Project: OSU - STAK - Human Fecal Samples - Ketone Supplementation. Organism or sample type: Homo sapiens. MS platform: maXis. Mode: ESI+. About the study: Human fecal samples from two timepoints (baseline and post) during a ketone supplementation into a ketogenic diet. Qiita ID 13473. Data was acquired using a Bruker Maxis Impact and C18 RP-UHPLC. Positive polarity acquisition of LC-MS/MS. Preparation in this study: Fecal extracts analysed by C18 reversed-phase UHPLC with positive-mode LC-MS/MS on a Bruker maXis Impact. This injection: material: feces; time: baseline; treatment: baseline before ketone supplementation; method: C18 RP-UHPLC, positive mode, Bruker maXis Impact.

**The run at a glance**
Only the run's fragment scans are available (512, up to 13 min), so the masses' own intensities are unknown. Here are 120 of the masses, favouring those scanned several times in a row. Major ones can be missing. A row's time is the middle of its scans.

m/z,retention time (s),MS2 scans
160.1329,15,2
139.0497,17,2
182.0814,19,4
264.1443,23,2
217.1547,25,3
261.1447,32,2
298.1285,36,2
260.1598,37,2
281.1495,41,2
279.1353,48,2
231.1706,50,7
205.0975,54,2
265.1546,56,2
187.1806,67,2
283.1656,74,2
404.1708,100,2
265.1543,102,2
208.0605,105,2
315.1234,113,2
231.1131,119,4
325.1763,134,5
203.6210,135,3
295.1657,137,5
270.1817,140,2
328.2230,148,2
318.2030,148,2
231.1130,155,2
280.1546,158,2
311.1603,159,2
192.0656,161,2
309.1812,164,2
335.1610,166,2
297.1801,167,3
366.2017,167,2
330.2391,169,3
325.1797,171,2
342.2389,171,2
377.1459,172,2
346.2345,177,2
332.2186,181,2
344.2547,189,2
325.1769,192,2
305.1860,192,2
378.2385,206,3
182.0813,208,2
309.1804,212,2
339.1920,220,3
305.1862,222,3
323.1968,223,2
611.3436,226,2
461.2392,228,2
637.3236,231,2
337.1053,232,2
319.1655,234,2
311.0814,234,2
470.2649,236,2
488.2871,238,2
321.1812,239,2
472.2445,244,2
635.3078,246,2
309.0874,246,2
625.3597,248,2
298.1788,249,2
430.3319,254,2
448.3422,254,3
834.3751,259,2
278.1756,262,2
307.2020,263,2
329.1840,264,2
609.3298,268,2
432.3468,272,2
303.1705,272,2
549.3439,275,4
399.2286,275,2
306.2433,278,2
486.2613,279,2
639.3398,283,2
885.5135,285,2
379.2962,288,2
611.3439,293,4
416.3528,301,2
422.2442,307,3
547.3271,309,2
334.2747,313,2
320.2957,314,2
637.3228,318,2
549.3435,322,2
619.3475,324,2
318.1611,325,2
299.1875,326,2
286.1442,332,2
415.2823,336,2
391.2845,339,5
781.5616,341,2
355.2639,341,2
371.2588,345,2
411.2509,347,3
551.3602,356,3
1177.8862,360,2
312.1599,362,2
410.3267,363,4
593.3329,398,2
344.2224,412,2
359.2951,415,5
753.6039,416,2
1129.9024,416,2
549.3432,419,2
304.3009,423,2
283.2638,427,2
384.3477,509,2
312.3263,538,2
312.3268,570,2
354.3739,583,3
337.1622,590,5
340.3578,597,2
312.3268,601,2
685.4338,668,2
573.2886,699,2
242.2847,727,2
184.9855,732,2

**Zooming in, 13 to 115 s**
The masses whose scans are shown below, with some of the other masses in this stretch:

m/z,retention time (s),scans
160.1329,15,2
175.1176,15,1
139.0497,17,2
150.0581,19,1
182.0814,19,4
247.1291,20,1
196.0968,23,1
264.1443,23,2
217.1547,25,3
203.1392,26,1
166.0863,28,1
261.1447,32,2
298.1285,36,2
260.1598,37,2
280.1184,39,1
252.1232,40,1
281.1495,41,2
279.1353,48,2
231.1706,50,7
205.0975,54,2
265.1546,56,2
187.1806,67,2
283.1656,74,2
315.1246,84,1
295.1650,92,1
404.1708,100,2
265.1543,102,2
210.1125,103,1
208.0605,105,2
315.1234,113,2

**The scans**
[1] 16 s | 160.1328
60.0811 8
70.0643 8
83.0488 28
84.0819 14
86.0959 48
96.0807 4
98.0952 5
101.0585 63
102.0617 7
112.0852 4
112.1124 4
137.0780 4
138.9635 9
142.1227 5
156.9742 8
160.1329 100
Composition C8H18NO2+; not identified further. This scan alone may not settle the call.

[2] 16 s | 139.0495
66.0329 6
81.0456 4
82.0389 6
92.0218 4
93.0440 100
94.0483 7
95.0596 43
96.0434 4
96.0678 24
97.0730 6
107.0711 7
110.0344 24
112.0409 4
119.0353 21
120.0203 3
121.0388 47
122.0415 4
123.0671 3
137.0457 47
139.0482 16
Likely Urocanic acid, O=C(O)C=Cc1cnc[nH]1 (C6H6N2O2, [M+H]+). (p = 0.82). Class: Azoles.
Chance of each structure for C6H6N2O2 [M+H]+: Urocanic acid, O=C(O)C=Cc1cnc[nH]1 0.82; 2-(1H-pyrimidin-6-ylidene)acetic acid, O=C(O)C=C1C=CN=CN1 0.06; none of these 0.12
Peak assignments: 66.0329 C4H4N+; 93.0440 C5H5N2+; 95.0596 C5H7N2+; 121.0388 C6H5N2O+

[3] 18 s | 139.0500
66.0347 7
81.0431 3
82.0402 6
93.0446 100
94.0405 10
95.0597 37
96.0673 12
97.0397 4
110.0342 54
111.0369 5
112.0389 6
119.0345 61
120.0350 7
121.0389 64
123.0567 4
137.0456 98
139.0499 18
Likely Urocanic acid, O=C(O)C=Cc1cnc[nH]1 (C6H6N2O2, [M+H]+).

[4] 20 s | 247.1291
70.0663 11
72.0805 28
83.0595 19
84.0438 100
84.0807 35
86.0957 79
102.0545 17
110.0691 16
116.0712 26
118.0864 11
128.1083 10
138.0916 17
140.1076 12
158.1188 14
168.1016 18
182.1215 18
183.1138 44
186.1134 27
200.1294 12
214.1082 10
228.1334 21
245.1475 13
Composition C10H19N2O5+; not identified further. (p = 0.95).
Chance of each structure for C10H18N2O5 [M+H]+: gamma-glutamylvaline, CC(C)C(NC(=O)CCC(N)C(=O)O)C(=O)O 0.15; H-glu-val-oh, CC(C)C(NC(=O)C(N)CCC(=O)O)C(=O)O 0.09; none of these 0.76
Peak assignments: 72.0805 C4H10N+; 83.0595 C4H7N2+; 84.0438 C4H6NO+; 84.0807 C5H10N+; 86.0957 C5H12N+; 102.0545 C4H8NO2+; 116.0712 C5H10NO2+; 118.0864 C5H12NO2+; 138.0916 C8H12NO+; 140.1076 C8H14NO+; 168.1016 C9H14NO2+

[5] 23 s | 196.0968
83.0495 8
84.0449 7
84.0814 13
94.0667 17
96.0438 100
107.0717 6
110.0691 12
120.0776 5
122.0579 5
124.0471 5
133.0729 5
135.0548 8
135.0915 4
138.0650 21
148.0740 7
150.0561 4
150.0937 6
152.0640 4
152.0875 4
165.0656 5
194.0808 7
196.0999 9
Likely formula C10H13NO3 ([M+H]+, ion C10H14NO3+). (p = 0.92).
Peak assignments: 83.0495 C5H7O+; 84.0449 C4H6NO+; 84.0814 C5H10N+; 96.0438 C5H6NO+

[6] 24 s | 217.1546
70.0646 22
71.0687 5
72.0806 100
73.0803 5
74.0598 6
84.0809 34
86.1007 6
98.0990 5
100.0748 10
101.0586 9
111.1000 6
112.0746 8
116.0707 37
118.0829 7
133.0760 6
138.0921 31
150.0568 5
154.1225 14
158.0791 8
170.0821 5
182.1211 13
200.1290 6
Likely formula C10H20N2O3 ([M+H]+, ion C10H21N2O3+). (p = 0.78). Class: Carboxylic acids and derivatives.
Peak assignments: 70.0646 C4H8N+; 72.0806 C4H10N+; 74.0598 C3H8NO+; 84.0809 C5H10N+; 100.0748 C5H10NO+; 101.0586 C5H9O2+; 112.0746 C6H10NO+; 116.0707 C5H10NO2+; 133.0760 C8H9N2+; 138.0921 C8H12NO+; 154.1225 C9H16NO+

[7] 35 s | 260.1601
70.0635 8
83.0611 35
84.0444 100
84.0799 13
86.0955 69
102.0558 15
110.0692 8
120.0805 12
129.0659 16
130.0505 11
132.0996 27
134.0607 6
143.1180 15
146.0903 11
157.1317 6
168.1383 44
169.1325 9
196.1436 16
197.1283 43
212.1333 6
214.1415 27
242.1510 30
Tentatively Gln-Leu, CC(C)CC(NC(=O)C(N)CCC(N)=O)C(=O)O or a related isomer (C11H21N3O4, [M+H]+). (p = 0.51). Class: Carboxylic acids and derivatives.
Peak assignments: 83.0611 C4H7N2+; 84.0444 C4H6NO+; 84.0799 C5H10N+; 86.0955 C5H12N+; 102.0558 C4H8NO2+; 120.0805 C8H10N+; 129.0659 C5H9N2O2+; 130.0505 C5H8NO3+; 134.0607 C8H8NO+; 143.1180 C7H15N2O+; 168.1383 C10H18NO+; 169.1325 C9H17N2O+; 196.1436 C10H18N3O+; 197.1283 C10H17N2O2+

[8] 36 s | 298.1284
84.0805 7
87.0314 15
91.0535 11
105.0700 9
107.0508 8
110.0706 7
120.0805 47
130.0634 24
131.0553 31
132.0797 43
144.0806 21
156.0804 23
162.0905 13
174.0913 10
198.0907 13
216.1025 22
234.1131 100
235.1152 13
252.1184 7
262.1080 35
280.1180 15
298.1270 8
Likely formula C14H19NO6 ([M+H]+, ion C14H20NO6+). (p = 0.98). Class: Carboxylic acids and derivatives.
Chance of each structure for C14H19NO6 [M+H]+: O=C(O)C(Cc1ccccc1)NCC1(O)OCC(O)C1O 0.28; O=CC(NC(Cc1ccccc1)C(=O)O)C(O)C(O)CO (in silico) 0.05; O=C(O)C(Cc1ccccc1)N=CC(O)C(O)C(O)CO (in silico) 0.03; none of these 0.64
Peak assignments: 84.0805 C5H10N+; 91.0535 C7H7+; 105.0700 C8H9+; 120.0805 C8H10N+; 132.0797 C9H10N+; 144.0806 C10H10N+; 156.0804 C11H10N+; 162.0905 C10H12NO+; 174.0913 C11H12NO+; 198.0907 C13H12NO+; 216.1025 C13H14NO2+; 234.1131 C13H16NO3+; 262.1080 C14H16NO4+; 280.1180 C14H18NO5+; 298.1270 C14H20NO6+ precursor

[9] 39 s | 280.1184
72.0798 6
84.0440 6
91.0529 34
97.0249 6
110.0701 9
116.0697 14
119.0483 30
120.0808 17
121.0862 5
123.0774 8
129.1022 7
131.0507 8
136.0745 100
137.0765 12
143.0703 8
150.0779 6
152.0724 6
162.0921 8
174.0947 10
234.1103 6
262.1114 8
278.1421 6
Comes out with scan 8, and together they fit one molecule, C14H19NO6, as [M+H]+ there and [M+H-H2O]+ here. So this ion is probably C14H18NO5+.
Peak assignments: 72.0798 C4H10N+; 84.0440 C4H6NO+; 116.0697 C5H10NO2+; 119.0483 C8H7O+; 120.0808 C8H10N+; 136.0745 C8H10NO+; 143.0703 C7H11O3+

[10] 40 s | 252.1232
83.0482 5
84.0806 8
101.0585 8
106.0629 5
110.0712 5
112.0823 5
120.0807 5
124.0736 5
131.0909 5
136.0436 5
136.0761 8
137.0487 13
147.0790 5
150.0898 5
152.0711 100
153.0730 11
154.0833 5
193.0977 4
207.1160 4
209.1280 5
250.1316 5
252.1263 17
Likely formula C13H17NO4 ([M+H]+, ion C13H18NO4+). (p = 0.82).
Peak assignments: 83.0482 C5H7O+; 84.0806 C5H10N+; 120.0807 C8H10N+; 136.0761 C8H10NO+; 152.0711 C8H10NO2+

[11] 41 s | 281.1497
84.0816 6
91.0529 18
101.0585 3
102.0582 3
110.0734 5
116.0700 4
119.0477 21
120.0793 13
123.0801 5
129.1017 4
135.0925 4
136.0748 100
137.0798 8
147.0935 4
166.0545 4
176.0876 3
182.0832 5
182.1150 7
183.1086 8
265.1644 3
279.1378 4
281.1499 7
Likely formula C14H20N2O4 ([M+H]+, ion C14H21N2O4+). (p = 0.91). Class: Carboxylic acids and derivatives. This scan alone may not settle the call.
Chance of each structure for C14H20N2O4 [M+H]+: Tyrosyl-Valine, CC(C)C(NC(=O)C(N)Cc1ccc(O)cc1)C(=O)O 0.09; CCCC(NC(=O)C(N)Cc1ccc(O)cc1)C(=O)O (in silico) 0.03; none of these 0.88
Peak assignments: 84.0816 C5H10N+; 123.0801 C8H11O+; 129.1017 C6H13N2O+; 136.0748 C8H10NO+; 281.1499 C14H21N2O4+ precursor

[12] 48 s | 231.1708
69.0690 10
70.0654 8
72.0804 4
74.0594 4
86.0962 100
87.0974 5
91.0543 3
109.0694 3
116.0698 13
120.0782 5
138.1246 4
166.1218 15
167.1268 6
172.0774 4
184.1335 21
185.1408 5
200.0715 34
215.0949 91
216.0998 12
Likely formula C11H22N2O3 ([M+H]+, ion C11H23N2O3+). (p = 0.93). Class: Carboxylic acids and derivatives. This scan alone may not settle the call.
Peak assignments: 69.0690 C5H9+; 70.0654 C4H8N+; 72.0804 C4H10N+; 86.0962 C5H12N+; 116.0698 C5H10NO2+; 166.1218 C10H16NO+; 184.1335 C10H18NO2+

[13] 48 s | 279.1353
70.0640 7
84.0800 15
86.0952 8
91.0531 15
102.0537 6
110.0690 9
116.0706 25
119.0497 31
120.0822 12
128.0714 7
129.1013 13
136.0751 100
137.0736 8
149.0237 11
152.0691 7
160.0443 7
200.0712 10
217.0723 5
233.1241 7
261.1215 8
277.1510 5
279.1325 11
Likely formula C14H18N2O4 ([M+H]+, ion C14H19N2O4+). (p = 0.80). Class: Carboxylic acids and derivatives.
Peak assignments: 84.0800 C5H10N+; 116.0706 C5H10NO2+; 119.0497 C8H7O+; 128.0714 C6H10NO2+; 129.1013 C6H13N2O+; 136.0751 C8H10NO+; 149.0237 C8H5O3+; 200.0712 C12H10NO2+; 261.1215 C14H17N2O3+; 279.1325 C14H19N2O4+ precursor

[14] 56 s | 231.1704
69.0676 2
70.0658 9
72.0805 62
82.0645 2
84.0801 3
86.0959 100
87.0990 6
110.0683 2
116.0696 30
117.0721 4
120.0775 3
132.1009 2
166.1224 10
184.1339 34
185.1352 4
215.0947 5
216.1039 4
Tentatively H-Ile-Val-OH, CCC(C)C(N)C(=O)NC(C(=O)O)C(C)C or a related isomer (C11H22N2O3, [M+H]+). (p = 0.57). Class: Carboxylic acids and derivatives.
Chance of each structure for C11H22N2O3 [M+H]+: H-Ile-Val-OH, CCC(C)C(N)C(=O)NC(C(=O)O)C(C)C 0.11; Leucylvaline, CC(C)CC(N)C(=O)NC(C(=O)O)C(C)C 0.09; none of these 0.80
Peak assignments: 70.0658 C4H8N+; 72.0805 C4H10N+; 86.0959 C5H12N+; 116.0696 C5H10NO2+; 166.1224 C10H16NO+; 184.1339 C10H18NO2+

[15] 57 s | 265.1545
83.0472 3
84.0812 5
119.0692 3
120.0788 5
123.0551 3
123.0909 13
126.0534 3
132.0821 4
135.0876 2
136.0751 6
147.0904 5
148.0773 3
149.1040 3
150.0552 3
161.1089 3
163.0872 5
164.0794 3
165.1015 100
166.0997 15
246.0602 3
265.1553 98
Ion formula probably C14H21N2O3+. This scan alone may not settle the call. (p = 0.74).
Peak assignments: 84.0812 C5H10N+; 123.0909 C7H11N2+; 136.0751 C8H10NO+; 163.0872 C9H11N2O+; 165.1015 C9H13N2O+; 265.1553 C14H21N2O3+ precursor

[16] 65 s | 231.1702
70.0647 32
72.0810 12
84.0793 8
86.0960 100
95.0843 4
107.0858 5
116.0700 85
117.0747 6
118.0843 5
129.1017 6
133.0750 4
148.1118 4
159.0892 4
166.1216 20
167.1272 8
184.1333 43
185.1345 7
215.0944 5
Tentatively H-Ile-Val-OH, CCC(C)C(N)C(=O)NC(C(=O)O)C(C)C or a related isomer (C11H22N2O3, [M+H]+). (p = 0.56). Class: Carboxylic acids and derivatives.
Chance of each structure for C11H22N2O3 [M+H]+: H-Ile-Val-OH, CCC(C)C(N)C(=O)NC(C(=O)O)C(C)C 0.11; Leucylvaline, CC(C)CC(N)C(=O)NC(C(=O)O)C(C)C 0.09; none of these 0.80
Peak assignments: 70.0647 C4H8N+; 72.0810 C4H10N+; 86.0960 C5H12N+; 107.0858 C8H11+; 116.0700 C5H10NO2+; 129.1017 C6H13N2O+; 133.0750 C8H9N2+; 166.1216 C10H16NO+; 184.1333 C10H18NO2+

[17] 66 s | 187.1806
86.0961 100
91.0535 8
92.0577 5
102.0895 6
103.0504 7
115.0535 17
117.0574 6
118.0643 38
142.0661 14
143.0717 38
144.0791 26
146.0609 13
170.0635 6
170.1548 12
Likely formula C10H22N2O ([M+H]+, ion C10H23N2O+). Much of the strong signal is not assigned to this ion.

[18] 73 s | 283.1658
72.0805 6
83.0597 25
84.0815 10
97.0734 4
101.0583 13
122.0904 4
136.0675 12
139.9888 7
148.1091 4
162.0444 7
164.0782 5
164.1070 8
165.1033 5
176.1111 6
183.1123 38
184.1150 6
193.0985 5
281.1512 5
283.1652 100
Fragments with one fitting formula: 164.1070 C10H14NO+, 84.0815 C5H10N+, 83.0597 C4H7N2+, 72.0805 C4H10N+. Often a marker: 84.0815 (lysine or pipecolate immonium); isomers are possible. No formula scored well. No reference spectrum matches.

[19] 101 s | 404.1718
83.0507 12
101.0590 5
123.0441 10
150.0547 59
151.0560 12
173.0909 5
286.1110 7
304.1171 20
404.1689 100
Fragments with one fitting formula: 173.0909 C7H13N2O3+, 123.0441 C7H7O2+. Candidate ion formulas, none certain: C22H22N5O3+, score 0.35. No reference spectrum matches.

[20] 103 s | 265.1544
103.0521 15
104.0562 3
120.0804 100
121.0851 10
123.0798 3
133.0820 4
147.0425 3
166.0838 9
[M+H]+ of C14H20N2O3; probably Phenylalanylvaline, CC(C)C(NC(=O)C(N)Cc1ccccc1)C(=O)O or a near isomer. (p = 0.76). Class: Carboxylic acids and derivatives.
Peak assignments: 120.0804 C8H10N+

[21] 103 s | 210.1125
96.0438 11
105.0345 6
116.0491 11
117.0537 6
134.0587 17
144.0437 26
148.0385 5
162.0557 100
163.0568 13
Ion formula probably C11H16NO3+. Another ion of the same compound would help confirm this.

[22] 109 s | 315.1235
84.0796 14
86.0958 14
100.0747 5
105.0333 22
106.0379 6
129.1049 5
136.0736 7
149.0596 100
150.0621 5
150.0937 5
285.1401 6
Fragments with one fitting formula: 86.0958 C5H12N+. No formula scored well. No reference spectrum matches.

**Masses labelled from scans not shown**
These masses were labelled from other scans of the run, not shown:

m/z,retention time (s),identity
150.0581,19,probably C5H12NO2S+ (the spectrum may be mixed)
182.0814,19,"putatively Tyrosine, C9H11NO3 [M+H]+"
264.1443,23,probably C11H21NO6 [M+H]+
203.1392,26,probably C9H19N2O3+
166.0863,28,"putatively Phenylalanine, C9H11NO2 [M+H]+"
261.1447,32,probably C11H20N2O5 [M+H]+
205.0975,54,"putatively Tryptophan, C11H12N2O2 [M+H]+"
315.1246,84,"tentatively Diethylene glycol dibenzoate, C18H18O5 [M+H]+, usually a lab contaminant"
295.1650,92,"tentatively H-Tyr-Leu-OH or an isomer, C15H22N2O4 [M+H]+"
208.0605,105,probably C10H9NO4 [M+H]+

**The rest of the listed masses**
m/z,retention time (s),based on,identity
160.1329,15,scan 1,probably C8H18NO2+
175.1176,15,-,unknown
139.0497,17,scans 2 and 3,"likely Urocanic acid, C6H6N2O2 [M+H]+"
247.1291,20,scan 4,C10H19N2O5+
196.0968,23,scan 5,probably C10H13NO3 [M+H]+
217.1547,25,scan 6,probably C10H20N2O3 [M+H]+
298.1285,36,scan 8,probably C14H19NO6 [M+H]+
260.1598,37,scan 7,"tentatively Gln-Leu or an isomer, C11H21N3O4 [M+H]+"
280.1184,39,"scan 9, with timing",probably [M+H-H2O]+ of the molecule that gives 298.1285 (C14H19NO6)
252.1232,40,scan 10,probably C13H17NO4 [M+H]+
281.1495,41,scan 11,probably C14H20N2O4 [M+H]+
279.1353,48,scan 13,probably C14H18N2O4 [M+H]+
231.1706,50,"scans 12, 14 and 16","tentatively H-Ile-Val-OH or an isomer, C11H22N2O3 [M+H]+"
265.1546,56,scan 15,tentatively C14H21N2O3+
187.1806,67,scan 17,probably C10H22N2O [M+H]+ (the spectrum may be mixed)
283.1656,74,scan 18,unknown
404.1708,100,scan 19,unknown
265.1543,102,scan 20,"likely Phenylalanylvaline or an isomer, C14H20N2O3 [M+H]+"
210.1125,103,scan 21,tentatively C11H16NO3+
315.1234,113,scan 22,unknown

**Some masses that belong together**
- At 36 s, 2 masses probably come from one molecule, C14H19NO6: 298.1285 [M+H]+ and 280.1184 [M+H-H2O]+.